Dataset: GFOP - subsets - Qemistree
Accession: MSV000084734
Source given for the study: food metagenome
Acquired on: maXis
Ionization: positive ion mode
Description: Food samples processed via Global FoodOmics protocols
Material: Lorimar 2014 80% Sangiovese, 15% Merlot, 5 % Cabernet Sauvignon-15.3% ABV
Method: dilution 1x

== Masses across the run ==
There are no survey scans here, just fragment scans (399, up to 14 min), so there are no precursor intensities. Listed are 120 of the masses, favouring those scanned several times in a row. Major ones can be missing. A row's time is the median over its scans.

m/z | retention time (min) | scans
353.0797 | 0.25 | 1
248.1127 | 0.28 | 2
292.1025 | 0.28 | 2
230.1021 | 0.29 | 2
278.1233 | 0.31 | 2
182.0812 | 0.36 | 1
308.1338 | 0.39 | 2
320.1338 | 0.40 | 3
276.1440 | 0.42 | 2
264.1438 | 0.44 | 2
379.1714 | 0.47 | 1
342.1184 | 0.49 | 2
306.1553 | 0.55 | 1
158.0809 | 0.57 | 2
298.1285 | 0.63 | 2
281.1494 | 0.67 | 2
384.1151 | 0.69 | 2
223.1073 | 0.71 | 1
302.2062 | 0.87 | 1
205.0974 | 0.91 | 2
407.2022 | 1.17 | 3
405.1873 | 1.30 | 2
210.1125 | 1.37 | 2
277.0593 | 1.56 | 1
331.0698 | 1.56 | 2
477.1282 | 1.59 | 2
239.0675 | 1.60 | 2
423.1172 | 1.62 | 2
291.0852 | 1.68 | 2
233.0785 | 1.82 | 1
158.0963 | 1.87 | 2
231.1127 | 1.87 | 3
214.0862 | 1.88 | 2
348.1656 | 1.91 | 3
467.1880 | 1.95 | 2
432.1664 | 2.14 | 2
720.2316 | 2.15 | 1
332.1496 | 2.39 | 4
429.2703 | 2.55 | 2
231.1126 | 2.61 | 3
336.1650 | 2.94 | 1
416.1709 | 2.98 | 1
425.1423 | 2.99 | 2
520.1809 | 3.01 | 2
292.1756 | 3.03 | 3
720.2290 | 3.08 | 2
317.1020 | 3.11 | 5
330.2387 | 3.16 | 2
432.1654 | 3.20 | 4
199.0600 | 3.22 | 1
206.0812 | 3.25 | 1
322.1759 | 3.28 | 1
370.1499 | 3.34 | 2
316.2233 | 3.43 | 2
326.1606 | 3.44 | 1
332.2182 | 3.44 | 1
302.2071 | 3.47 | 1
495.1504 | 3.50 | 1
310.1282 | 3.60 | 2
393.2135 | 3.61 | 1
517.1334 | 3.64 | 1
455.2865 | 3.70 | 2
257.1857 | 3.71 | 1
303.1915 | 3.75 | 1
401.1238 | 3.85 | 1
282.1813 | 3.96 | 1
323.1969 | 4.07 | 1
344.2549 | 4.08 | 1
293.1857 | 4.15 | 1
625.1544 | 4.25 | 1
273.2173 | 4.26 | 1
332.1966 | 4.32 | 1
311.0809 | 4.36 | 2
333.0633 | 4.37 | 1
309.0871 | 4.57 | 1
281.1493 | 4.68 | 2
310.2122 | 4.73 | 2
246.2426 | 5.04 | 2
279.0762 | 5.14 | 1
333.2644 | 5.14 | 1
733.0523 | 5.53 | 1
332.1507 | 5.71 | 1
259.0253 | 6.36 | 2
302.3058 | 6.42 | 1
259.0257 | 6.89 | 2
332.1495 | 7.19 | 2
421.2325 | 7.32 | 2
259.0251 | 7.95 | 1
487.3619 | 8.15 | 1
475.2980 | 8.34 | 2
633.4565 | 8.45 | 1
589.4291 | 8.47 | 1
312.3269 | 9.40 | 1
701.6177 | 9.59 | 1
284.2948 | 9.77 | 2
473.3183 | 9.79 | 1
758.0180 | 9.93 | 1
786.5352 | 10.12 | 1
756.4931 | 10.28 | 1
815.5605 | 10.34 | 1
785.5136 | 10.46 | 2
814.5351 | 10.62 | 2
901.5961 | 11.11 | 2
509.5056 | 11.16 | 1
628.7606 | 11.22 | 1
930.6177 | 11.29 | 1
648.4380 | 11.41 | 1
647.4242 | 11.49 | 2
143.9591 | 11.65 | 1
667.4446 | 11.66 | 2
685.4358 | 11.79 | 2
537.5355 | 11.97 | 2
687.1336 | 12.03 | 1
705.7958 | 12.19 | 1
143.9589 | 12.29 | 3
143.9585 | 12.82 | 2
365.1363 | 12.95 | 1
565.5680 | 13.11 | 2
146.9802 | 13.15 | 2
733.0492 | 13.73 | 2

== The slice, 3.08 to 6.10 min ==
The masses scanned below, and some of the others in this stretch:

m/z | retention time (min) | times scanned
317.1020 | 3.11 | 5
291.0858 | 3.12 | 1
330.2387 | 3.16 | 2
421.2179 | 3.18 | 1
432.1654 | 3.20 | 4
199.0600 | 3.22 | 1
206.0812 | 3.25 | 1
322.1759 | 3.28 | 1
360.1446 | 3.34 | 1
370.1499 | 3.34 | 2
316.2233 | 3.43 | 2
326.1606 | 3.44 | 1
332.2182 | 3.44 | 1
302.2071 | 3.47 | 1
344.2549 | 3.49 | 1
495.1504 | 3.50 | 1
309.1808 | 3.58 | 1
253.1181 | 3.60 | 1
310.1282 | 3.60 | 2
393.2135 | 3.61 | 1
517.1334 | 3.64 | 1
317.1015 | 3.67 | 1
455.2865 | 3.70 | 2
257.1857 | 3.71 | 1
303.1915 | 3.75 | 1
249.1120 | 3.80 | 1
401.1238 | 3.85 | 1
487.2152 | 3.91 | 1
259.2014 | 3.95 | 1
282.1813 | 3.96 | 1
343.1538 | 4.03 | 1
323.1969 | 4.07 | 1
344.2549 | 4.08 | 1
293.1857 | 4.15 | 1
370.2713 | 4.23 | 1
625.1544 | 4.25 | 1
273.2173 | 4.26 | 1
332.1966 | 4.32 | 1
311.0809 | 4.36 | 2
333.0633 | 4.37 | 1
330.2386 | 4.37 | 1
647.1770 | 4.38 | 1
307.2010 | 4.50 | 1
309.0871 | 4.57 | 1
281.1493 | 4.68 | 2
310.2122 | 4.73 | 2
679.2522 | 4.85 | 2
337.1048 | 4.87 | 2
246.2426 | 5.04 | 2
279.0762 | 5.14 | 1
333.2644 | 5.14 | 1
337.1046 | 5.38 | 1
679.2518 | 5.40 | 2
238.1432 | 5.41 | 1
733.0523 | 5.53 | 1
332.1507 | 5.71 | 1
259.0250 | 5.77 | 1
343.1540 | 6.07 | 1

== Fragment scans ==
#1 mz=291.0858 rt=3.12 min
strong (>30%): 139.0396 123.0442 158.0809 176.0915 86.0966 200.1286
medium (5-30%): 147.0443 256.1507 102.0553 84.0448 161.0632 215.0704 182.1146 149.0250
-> Low-mass fragments fit 158.0809 C7H12NO3+, 139.0396 C7H7O3+, 123.0442 C7H7O2+, 102.0553 C4H8NO2+, 86.0966 C5H12N+, 84.0448 C4H6NO+. Commonly read as 86.0966 (leucine or isoleucine immonium), though other structures fit.

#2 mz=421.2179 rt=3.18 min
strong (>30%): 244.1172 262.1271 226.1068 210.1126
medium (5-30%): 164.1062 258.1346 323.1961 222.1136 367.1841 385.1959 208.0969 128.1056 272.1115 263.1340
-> Best ion formula, uncertain: C18H33N2O9+. Confidence 0.57.
Peak formulas, by exact mass:
- 164.1062 = C10H14NO+
- 208.0969 = C11H14NO3+
- 210.1126 = C11H16NO3+
- 226.1068 = C11H16NO4+
- 244.1172 = C11H18NO5+
- 258.1346 = C12H20NO5+
- 262.1271 = C11H20NO6+
- 272.1115 = C12H18NO6+
- 323.1961 = C17H27N2O4+
- 385.1959 = C18H29N2O7+ (loss of 2 H2O)

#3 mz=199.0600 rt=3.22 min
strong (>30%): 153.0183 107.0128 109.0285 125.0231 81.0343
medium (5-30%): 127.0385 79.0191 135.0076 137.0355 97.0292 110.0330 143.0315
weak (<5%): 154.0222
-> Level 3: C9H10O5 | [M+H]+ | Ethyl gallate or isomer | CCOC(=O)c1cc(O)c(O)c(O)c1.
Peak formulas, by exact mass:
- 81.0343 = C5H5O+
- 97.0292 = C5H5O2+
- 109.0285 = C6H5O2+ (loss of C3H6O3)
- 125.0231 = C6H5O3+ (loss of C3H6O2)
- 127.0385 = C6H7O3+ (loss of C3H4O2)
- 153.0183 = C7H5O4+ (loss of C2H6O)

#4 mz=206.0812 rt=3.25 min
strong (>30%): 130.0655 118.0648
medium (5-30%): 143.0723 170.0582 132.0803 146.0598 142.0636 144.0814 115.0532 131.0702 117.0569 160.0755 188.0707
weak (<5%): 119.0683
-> Putatively Indolelactic acid (C11H11NO3, [M+H]+): O=C(O)C(O)Cc1c[nH]c2ccccc12.
Peak formulas, by exact mass:
- 115.0532 = C9H7+ (loss of C2H5NO3)
- 117.0569 = C8H7N+•
- 118.0648 = C8H8N+ (*c1c[nH]c2ccccc12)
- 130.0655 = C9H8N+ indolylmethyl (quinolinium)
- 132.0803 = C9H10N+ (*Cc1c[nH]c2ccccc12)
- 143.0723 = C10H9N+•
- 144.0814 = C10H10N+ (loss of CH2O3)
- 146.0598 = C9H8NO+ (loss of C2H4O2)
- 160.0755 = C10H10NO+ (loss of CH2O2)
- 188.0707 = C11H10NO2+ (loss of H2O)

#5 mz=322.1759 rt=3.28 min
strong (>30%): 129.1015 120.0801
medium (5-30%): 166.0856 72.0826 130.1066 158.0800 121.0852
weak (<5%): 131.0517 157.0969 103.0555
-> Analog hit: Valylphenylalanine | CC(C)C(N)C(=O)NC(Cc1ccccc1)C(=O)O | [M+H]+ | delta +57.0215 | +C2H3NO. Likely C16H23N3O4, observed as [M+H]+. The formula is firmer than the structure.
Peak formulas, by exact mass:
- 120.0801 = C8H10N+
- 129.1015 = C6H13N2O+
- 166.0856 = C9H12NO2+

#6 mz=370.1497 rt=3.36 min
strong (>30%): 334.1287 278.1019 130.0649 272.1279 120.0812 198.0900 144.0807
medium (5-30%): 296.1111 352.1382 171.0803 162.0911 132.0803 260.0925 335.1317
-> Likely formula C17H23NO8 ([M+H]+, ion C17H24NO8+). Confidence 0.98. Class: Carboxylic acids and derivatives.
Peak formulas, by exact mass:
- 120.0812 = C8H10N+
- 130.0649 = C9H8N+
- 132.0803 = C9H10N+
- 144.0807 = C10H10N+
- 162.0911 = C10H12NO+
- 171.0803 = C12H11O+
- 260.0925 = C14H14NO4+
- 272.1279 = C16H18NO3+
- 278.1019 = C14H16NO5+ (loss of C3H8O3)
- 334.1287 = C17H20NO6+ (loss of 2 H2O)
- 352.1382 = C17H22NO7+ (loss of H2O)
Structure candidates for C17H23NO8 [M+H]+, most likely first:
- CCOC(=O)C(Cc1ccccc1)NC(=O)C1OC(O)C(O)C(O)C1O (in silico) 0.18
- something else 0.82

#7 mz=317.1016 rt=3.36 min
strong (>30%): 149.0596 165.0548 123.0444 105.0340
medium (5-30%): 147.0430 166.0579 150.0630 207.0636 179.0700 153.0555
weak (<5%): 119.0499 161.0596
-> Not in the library, but it fragments like 3`,4,4`,5,7-Pentahydroxyflavan (Oc1cc(O)c2c(c1)OC(c1ccc(O)c(O)c1)CC2O) offset by +26.0157 = +C2H2. Formula C17H16O6, [M+H]+. The formula is firmer than the structure.
Peak formulas, by exact mass:
- 119.0499 = C8H7O+
- 123.0444 = C7H7O2+
- 147.0430 = C9H7O2+
- 149.0596 = C9H9O2+
- 153.0555 = C8H9O3+
- 161.0596 = C10H9O2+
- 165.0548 = C9H9O3+
- 179.0700 = C10H11O3+

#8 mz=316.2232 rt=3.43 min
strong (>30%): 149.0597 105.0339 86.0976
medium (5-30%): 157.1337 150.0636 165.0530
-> Likely formula C15H29N3O4 ([M+H]+, ion C15H30N3O4+). Confidence 0.95.
Peak formulas, by exact mass:
- 105.0339 = C7H5O+
- 149.0597 = C9H9O2+
- 157.1337 = C8H17N2O+
Structure candidates for C15H29N3O4 [M+H]+, most likely first:
- Ala-Leu-Leu, CC(C)CC(NC(=O)C(CC(C)C)NC(=O)C(C)N)C(=O)O 0.12
- Ala-Leu-Ile, CCC(C)C(NC(=O)C(CC(C)C)NC(=O)C(C)N)C(=O)O 0.05
- Ala-Ile-Ile, CCC(C)C(NC(=O)C(NC(=O)C(C)N)C(C)CC)C(=O)O 0.04
- Ala-Ile-Leu, CCC(C)C(NC(=O)C(C)N)C(=O)NC(CC(C)C)C(=O)O 0.04
- something else 0.75

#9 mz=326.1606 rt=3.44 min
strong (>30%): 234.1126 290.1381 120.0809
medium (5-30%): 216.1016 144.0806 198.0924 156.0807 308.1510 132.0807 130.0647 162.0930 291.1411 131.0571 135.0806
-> Likely formula C16H23NO6 ([M+H]+, ion C16H24NO6+). Confidence 0.98.
Peak formulas, by exact mass:
- 120.0809 = C8H10N+
- 130.0647 = C9H8N+
- 132.0807 = C9H10N+
- 135.0806 = C9H11O+
- 144.0806 = C10H10N+
- 156.0807 = C11H10N+
- 216.1016 = C13H14NO2+
- 234.1126 = C13H16NO3+ (loss of C3H8O3)
- 290.1381 = C16H20NO4+ (loss of 2 H2O)

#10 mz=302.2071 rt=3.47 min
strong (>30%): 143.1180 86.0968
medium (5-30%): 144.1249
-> Likely formula C14H27N3O4 ([M+H]+, ion C14H28N3O4+). Confidence 0.98.
Peak formulas, by exact mass:
- 86.0968 = C5H12N+
- 143.1180 = C7H15N2O+
Structure candidates for C14H27N3O4 [M+H]+, most likely first:
- Gly-Ile-Ile, CCC(C)C(NC(=O)C(NC(=O)CN)C(C)CC)C(=O)O 0.17
- Gly-Leu-Ile, CCC(C)C(NC(=O)C(CC(C)C)NC(=O)CN)C(=O)O 0.05
- Gly-Ile-Leu, CCC(C)C(NC(=O)CN)C(=O)NC(CC(C)C)C(=O)O 0.04
- something else 0.74

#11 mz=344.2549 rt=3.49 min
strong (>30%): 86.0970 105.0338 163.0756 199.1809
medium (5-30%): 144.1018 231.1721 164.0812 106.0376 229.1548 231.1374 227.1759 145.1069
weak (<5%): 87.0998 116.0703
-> Likely formula C17H33N3O4 ([M+H]+, ion C17H34N3O4+). Confidence 0.99.
Peak formulas, by exact mass:
- 86.0970 = C5H12N+
- 105.0338 = C7H5O+
- 116.0703 = C5H10NO2+
- 144.1018 = C7H14NO2+
- 163.0756 = C10H11O2+
- 199.1809 = C11H23N2O+
- 227.1759 = C12H23N2O2+
- 229.1548 = C11H21N2O3+
- 231.1721 = C14H21N3+•
Structure candidates for C17H33N3O4 [M+H]+, most likely first:
- Leu-Leu-Val, CC(C)CC(N)C(=O)NC(CC(C)C)C(=O)NC(C(=O)O)C(C)C 0.06
- Ile-Leu-Val, CCC(C)C(N)C(=O)NC(CC(C)C)C(=O)NC(C(=O)O)C(C)C 0.03
- Leu-Ile-Val, CCC(C)C(NC(=O)C(N)CC(C)C)C(=O)NC(C(=O)O)C(C)C 0.03
- something else 0.88

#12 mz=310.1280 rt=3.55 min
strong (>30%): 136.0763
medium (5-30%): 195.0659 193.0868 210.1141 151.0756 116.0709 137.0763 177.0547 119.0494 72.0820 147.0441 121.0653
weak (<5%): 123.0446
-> Likely formula C15H19NO6 ([M+H]+, ion C15H20NO6+). Confidence 0.74.
Peak formulas, by exact mass:
- 116.0709 = C5H10NO2+
- 119.0494 = C8H7O+
- 121.0653 = C8H9O+
- 123.0446 = C7H7O2+
- 136.0763 = C8H10NO+
- 147.0441 = C9H7O2+
- 151.0756 = C9H11O2+
- 177.0547 = C10H9O3+
- 195.0659 = C10H11O4+

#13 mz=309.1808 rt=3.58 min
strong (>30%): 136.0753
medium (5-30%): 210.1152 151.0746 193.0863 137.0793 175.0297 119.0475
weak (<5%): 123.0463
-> Likely formula C16H24N2O4 ([M+H]+, ion C16H25N2O4+). Confidence 0.98. Class: Carboxylic acids and derivatives.
Peak formulas, by exact mass:
- 136.0753 = C8H10NO+
- 151.0746 = C9H11O2+
- 193.0863 = C11H13O3+
- 210.1152 = C14H14N2+•
Structure candidates for C16H24N2O4 [M+H]+, most likely first:
- CCOC(=O)C(Cc1ccc(O)cc1)NC(=O)C(N)C(C)C (in silico) 0.20
- something else 0.80

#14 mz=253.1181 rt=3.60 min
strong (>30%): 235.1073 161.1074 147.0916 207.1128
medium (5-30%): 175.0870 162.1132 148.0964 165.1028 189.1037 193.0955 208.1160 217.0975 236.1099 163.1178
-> Likely formula C12H16N2O4 ([M+H]+, ion C12H17N2O4+). Confidence 1.00.
Peak formulas, by exact mass:
- 147.0916 = C9H11N2+
- 161.1074 = C10H13N2+ (loss of C2H4O4)
- 165.1028 = C9H13N2O+ (loss of C3H4O3)
- 175.0870 = C10H11N2O+ (loss of C2H6O3)
- 207.1128 = C11H15N2O2+ (loss of CH2O2)
- 217.0975 = C12H13N2O2+ (loss of 2 H2O)
- 235.1073 = C12H15N2O3+ (loss of H2O)
Structure candidates for C12H16N2O4 [M+H]+, most likely first:
- 3-ethyl-2,5-pyrazinedipropanoic acid, CCc1nc(CCC(=O)O)cnc1CCC(=O)O 0.43
- Cc1nc(CCC(=O)O)c(C)nc1CCC(=O)O 0.11
- O=C(O)CCCc1cnc(CCCC(=O)O)cn1 (in silico) 0.03
- something else 0.43

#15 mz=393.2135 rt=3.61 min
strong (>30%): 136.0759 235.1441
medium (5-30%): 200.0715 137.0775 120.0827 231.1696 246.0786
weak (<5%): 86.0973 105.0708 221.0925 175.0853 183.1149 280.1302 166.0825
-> Likely formula C19H28N4O5 ([M+H]+, ion C19H29N4O5+). Confidence 0.91.
Peak formulas, by exact mass:
- 86.0973 = C5H12N+
- 136.0759 = C8H10NO+
- 166.0825 = C4H12N3O4+
- 200.0715 = C12H10NO2+
- 221.0925 = C11H13N2O3+
- 231.1696 = C11H23N2O3+
- 235.1441 = C13H19N2O2+

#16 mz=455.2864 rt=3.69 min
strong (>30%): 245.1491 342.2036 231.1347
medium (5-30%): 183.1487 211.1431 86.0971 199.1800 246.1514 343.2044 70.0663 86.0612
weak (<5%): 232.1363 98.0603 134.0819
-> Likely formula C22H38N4O6 ([M+H]+, ion C22H39N4O6+). Confidence 0.99.
Peak formulas, by exact mass:
- 86.0971 = C5H12N+
- 98.0603 = C5H8NO+
- 134.0819 = C5H12NO3+
- 183.1487 = C10H19N2O+
- 199.1800 = C11H23N2O+
- 211.1431 = C11H19N2O2+
- 231.1347 = C10H19N2O4+
- 245.1491 = C11H21N2O4+

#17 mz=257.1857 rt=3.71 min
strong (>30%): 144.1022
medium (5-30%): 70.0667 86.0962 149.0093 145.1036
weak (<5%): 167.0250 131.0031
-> Likely formula C13H24N2O3 ([M+H]+, ion C13H25N2O3+). Confidence 0.99. Class: Carboxylic acids and derivatives.
Peak formulas, by exact mass:
- 86.0962 = C5H12N+
- 144.1022 = C7H14NO2+
Structure candidates for C13H24N2O3 [M+H]+, most likely first:
- CCOC(=O)C1CCCN1C(=O)C(N)C(C)CC 0.08
- CCOC(=O)C1CCCN1C(=O)C(N)CC(C)C (in silico) 0.07
- something else 0.85

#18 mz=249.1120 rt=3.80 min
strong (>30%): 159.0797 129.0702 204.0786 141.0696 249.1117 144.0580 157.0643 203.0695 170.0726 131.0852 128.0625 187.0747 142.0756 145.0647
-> Ion formula C14H17O4+; adduct and structure open. Confidence 1.00.
Peak formulas, by exact mass:
- 128.0625 = C10H8+•
- 129.0702 = C10H9+
- 131.0852 = C10H11+
- 141.0696 = C11H9+
- 145.0647 = C10H9O+
- 157.0643 = C11H9O+ (loss of C3H8O3)
- 159.0797 = C11H11O+ (loss of C3H6O3)
- 170.0726 = C12H10O+•
- 187.0747 = C12H11O2+ (loss of C2H6O2)
- 203.0695 = C12H11O3+ (loss of C2H6O)
- 204.0786 = C12H12O3+•
- 249.1117 = C14H17O4+ (precursor)

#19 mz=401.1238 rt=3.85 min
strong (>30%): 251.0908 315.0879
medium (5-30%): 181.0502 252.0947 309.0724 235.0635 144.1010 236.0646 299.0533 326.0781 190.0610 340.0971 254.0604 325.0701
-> No confident match or formula.

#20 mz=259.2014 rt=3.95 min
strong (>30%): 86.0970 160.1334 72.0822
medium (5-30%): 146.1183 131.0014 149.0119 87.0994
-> Low-mass fragments fit 160.1334 C8H18NO2+, 86.0970 C5H12N+. Commonly read as 86.0970 (leucine or isoleucine immonium), though other structures fit.

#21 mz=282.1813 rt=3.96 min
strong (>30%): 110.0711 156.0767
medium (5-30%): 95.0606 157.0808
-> [M+H]+ of C14H23N3O3; probably 3-(1H-imidazol-5-yl)-2-(octanoylamino)propanoic acid, CCCCCCCC(=O)NC(Cc1cnc[nH]1)C(=O)O or a near isomer. Confidence 0.90.
Peak formulas, by exact mass:
- 95.0606 = C5H7N2+
- 110.0711 = C5H8N3+
- 156.0767 = C6H10N3O2+
Structure candidates for C14H23N3O3 [M+H]+, most likely first:
- 3-(1H-imidazol-5-yl)-2-(octanoylamino)propanoic acid, CCCCCCCC(=O)NC(Cc1cnc[nH]1)C(=O)O 0.18
- something else 0.82

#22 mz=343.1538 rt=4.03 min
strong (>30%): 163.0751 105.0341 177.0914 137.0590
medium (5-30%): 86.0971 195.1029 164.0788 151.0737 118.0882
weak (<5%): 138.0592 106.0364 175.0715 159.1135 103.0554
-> [M+H]+ of C20H22O5; a weak lead is Di(propylene glycol) dibenzoate, CC(COCC(C)OC(=O)c1ccccc1)OC(=O)c1ccccc1 or something close to it. Confidence 0.51.
Peak formulas, by exact mass:
- 105.0341 = C7H5O+
- 137.0590 = C8H9O2+
- 163.0751 = C10H11O2+
- 177.0914 = C11H13O2+
Structure candidates for C20H22O5 [M+H]+, most likely first:
- Di(propylene glycol) dibenzoate, CC(COCC(C)OC(=O)c1ccccc1)OC(=O)c1ccccc1 0.38
- 2-(2-benzoyloxypropoxy)propyl benzoate, CC(COC(=O)c1ccccc1)OCC(C)OC(=O)c1ccccc1 0.21
- 3-(3-benzoyloxypropoxy)propyl benzoate, O=C(OCCCOCCCOC(=O)c1ccccc1)c1ccccc1 0.07
- something else 0.34

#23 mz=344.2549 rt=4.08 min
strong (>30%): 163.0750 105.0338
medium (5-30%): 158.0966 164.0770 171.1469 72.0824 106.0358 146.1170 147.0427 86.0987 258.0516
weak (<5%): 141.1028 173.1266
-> Ranked ion formulas (unconfirmed): C17H34N3O4+, score 0.29.

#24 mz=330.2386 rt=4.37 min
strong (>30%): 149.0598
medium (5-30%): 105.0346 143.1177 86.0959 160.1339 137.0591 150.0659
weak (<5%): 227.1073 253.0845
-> Low-mass fragments fit 143.1177 C7H15N2O+, 86.0959 C5H12N+. Ranked ion formulas (unconfirmed): C16H32N3O4+, score 0.27.

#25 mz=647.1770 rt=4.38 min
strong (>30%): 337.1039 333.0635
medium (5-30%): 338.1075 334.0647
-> Ranked ion formulas (unconfirmed): C22H35N2O20+, score 0.09.

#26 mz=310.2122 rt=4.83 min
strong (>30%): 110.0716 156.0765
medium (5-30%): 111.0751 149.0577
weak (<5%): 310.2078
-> Tentatively C10:0 N-Acyl Histidine, CCCCCCCCCC(=O)NC(Cc1cnc[nH]1)C(=O)O (C16H27N3O3, [M+H]+). Confidence 0.60. Class: Carboxylic acids and derivatives.
Peak formulas, by exact mass:
- 110.0716 = C5H8N3+
- 156.0765 = C6H10N3O2+
Structure candidates for C16H27N3O3 [M+H]+, most likely first:
- C10:0 N-Acyl Histidine, CCCCCCCCCC(=O)NC(Cc1cnc[nH]1)C(=O)O 0.60
- something else 0.40

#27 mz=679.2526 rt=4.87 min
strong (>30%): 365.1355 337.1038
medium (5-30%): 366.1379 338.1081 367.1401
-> Ranked ion formulas (unconfirmed): C38H40NaO10+, score 0.12.

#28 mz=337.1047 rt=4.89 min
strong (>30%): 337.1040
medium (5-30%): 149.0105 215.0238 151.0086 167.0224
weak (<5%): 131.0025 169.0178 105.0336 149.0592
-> Ion formula C18H18NaO5+; adduct and structure open. Another ion of the same compound would help confirm this.

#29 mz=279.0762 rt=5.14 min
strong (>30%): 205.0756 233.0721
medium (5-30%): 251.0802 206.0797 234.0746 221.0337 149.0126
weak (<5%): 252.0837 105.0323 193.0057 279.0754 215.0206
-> Neutral losses: CO to 251.0802, C2H2O3 to 205.0756.

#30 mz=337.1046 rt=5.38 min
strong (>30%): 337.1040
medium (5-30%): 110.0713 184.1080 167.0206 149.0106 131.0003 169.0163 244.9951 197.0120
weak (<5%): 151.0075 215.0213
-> Ion formula C18H18NaO5+; adduct and structure open. Another ion of the same compound would help confirm this.

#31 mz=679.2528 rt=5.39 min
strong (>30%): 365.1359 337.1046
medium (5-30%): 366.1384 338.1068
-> Ranked ion formulas (unconfirmed): C26H44N2NaO17+, score 0.10.

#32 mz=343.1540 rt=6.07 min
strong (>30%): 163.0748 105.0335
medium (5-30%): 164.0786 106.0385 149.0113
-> [M+H]+ of C20H22O5; probably Di(propylene glycol) dibenzoate, CC(COCC(C)OC(=O)c1ccccc1)OC(=O)c1ccccc1 or a near isomer. Confidence 0.84.
Peak formulas, by exact mass:
- 105.0335 = C7H5O+
- 163.0748 = C10H11O2+
Structure candidates for C20H22O5 [M+H]+, most likely first:
- Di(propylene glycol) dibenzoate, CC(COCC(C)OC(=O)c1ccccc1)OC(=O)c1ccccc1 0.31
- 2-(2-benzoyloxypropoxy)propyl benzoate, CC(COC(=O)c1ccccc1)OCC(C)OC(=O)c1ccccc1 0.11
- 3-(3-benzoyloxypropoxy)propyl benzoate, O=C(OCCCOCCCOC(=O)c1ccccc1)c1ccccc1 0.10
- 2-(1-benzoyloxypropan-2-yloxy)propyl benzoate, CC(COC(=O)c1ccccc1)OC(C)COC(=O)c1ccccc1 0.09
- something else 0.39

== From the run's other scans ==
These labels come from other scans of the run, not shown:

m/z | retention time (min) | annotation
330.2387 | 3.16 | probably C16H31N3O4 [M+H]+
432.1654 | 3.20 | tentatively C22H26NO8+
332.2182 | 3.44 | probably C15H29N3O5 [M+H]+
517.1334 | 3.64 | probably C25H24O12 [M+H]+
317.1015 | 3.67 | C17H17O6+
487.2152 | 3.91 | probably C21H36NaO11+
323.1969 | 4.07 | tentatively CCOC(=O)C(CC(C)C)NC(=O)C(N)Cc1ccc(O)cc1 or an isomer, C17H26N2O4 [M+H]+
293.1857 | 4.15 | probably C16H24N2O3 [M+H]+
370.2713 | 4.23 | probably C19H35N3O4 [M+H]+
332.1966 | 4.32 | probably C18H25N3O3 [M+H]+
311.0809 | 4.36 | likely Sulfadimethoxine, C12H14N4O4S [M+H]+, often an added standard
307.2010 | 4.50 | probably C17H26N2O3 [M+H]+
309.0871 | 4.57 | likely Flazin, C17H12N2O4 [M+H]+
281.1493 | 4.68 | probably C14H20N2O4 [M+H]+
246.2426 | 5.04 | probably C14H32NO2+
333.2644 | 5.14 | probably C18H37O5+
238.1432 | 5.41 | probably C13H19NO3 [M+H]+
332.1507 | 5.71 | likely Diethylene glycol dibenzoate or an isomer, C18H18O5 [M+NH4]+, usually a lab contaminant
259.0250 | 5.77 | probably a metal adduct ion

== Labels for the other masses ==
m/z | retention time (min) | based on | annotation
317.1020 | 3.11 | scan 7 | probably C17H16O6 [M+H]+
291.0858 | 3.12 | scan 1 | not assigned
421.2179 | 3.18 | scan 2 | tentatively C18H33N2O9+
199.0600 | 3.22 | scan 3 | tentatively Ethyl gallate or an isomer, C9H10O5 [M+H]+
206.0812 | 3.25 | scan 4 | putatively Indolelactic acid, C11H11NO3 [M+H]+
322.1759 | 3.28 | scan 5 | probably C16H23N3O4 [M+H]+
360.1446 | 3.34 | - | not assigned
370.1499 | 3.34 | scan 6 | probably C17H23NO8 [M+H]+
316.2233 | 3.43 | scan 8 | probably C15H29N3O4 [M+H]+
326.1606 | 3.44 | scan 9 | probably C16H23NO6 [M+H]+
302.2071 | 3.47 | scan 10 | probably C14H27N3O4 [M+H]+
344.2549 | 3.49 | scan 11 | probably C17H33N3O4 [M+H]+
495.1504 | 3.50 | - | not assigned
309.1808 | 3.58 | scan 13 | probably C16H24N2O4 [M+H]+
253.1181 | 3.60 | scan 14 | probably C12H16N2O4 [M+H]+
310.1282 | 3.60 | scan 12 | probably C15H19NO6 [M+H]+
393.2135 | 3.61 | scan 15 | probably C19H28N4O5 [M+H]+
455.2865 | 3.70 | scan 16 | probably C22H38N4O6 [M+H]+
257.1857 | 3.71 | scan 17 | probably C13H24N2O3 [M+H]+
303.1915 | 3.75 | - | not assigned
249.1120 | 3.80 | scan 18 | C14H17O4+
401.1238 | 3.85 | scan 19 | not assigned
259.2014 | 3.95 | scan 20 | not assigned
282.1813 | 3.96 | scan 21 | likely 3-(1H-imidazol-5-yl)-2-(octanoylamino)propanoic acid or an isomer, C14H23N3O3 [M+H]+
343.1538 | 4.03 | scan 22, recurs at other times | tentatively Di(propylene glycol) dibenzoate or an isomer, C20H22O5 [M+H]+, usually a lab contaminant (perhaps background, or a peak's tail)
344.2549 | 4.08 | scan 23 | not assigned
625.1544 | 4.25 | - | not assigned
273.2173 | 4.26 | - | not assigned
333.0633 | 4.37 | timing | probably [M+Na]+ of the molecule that gives 311.0809 (likely Sulfadimethoxine), often an added standard
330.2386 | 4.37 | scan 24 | not assigned
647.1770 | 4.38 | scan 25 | not assigned
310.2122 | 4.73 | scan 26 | tentatively C10:0 N-Acyl Histidine, C16H27N3O3 [M+H]+
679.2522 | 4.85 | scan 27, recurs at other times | not assigned (perhaps background, or a peak's tail)
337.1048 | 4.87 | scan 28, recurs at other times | probably C18H18NaO5+ (perhaps background, or a peak's tail)
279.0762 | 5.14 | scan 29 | not assigned
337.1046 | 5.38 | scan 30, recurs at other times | probably C18H18NaO5+ (perhaps background, or a peak's tail)
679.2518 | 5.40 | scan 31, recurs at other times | not assigned (perhaps background, or a peak's tail)
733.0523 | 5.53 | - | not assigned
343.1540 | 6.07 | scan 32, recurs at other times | likely Di(propylene glycol) dibenzoate or an isomer, C20H22O5 [M+H]+, usually a lab contaminant (perhaps background, or a peak's tail)

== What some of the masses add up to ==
- At 4.36 min, 2 masses probably come from one molecule, likely Sulfadimethoxine (C12H14N4O4S), often an added standard: 311.0809 [M+H]+ and 333.0633 [M+Na]+.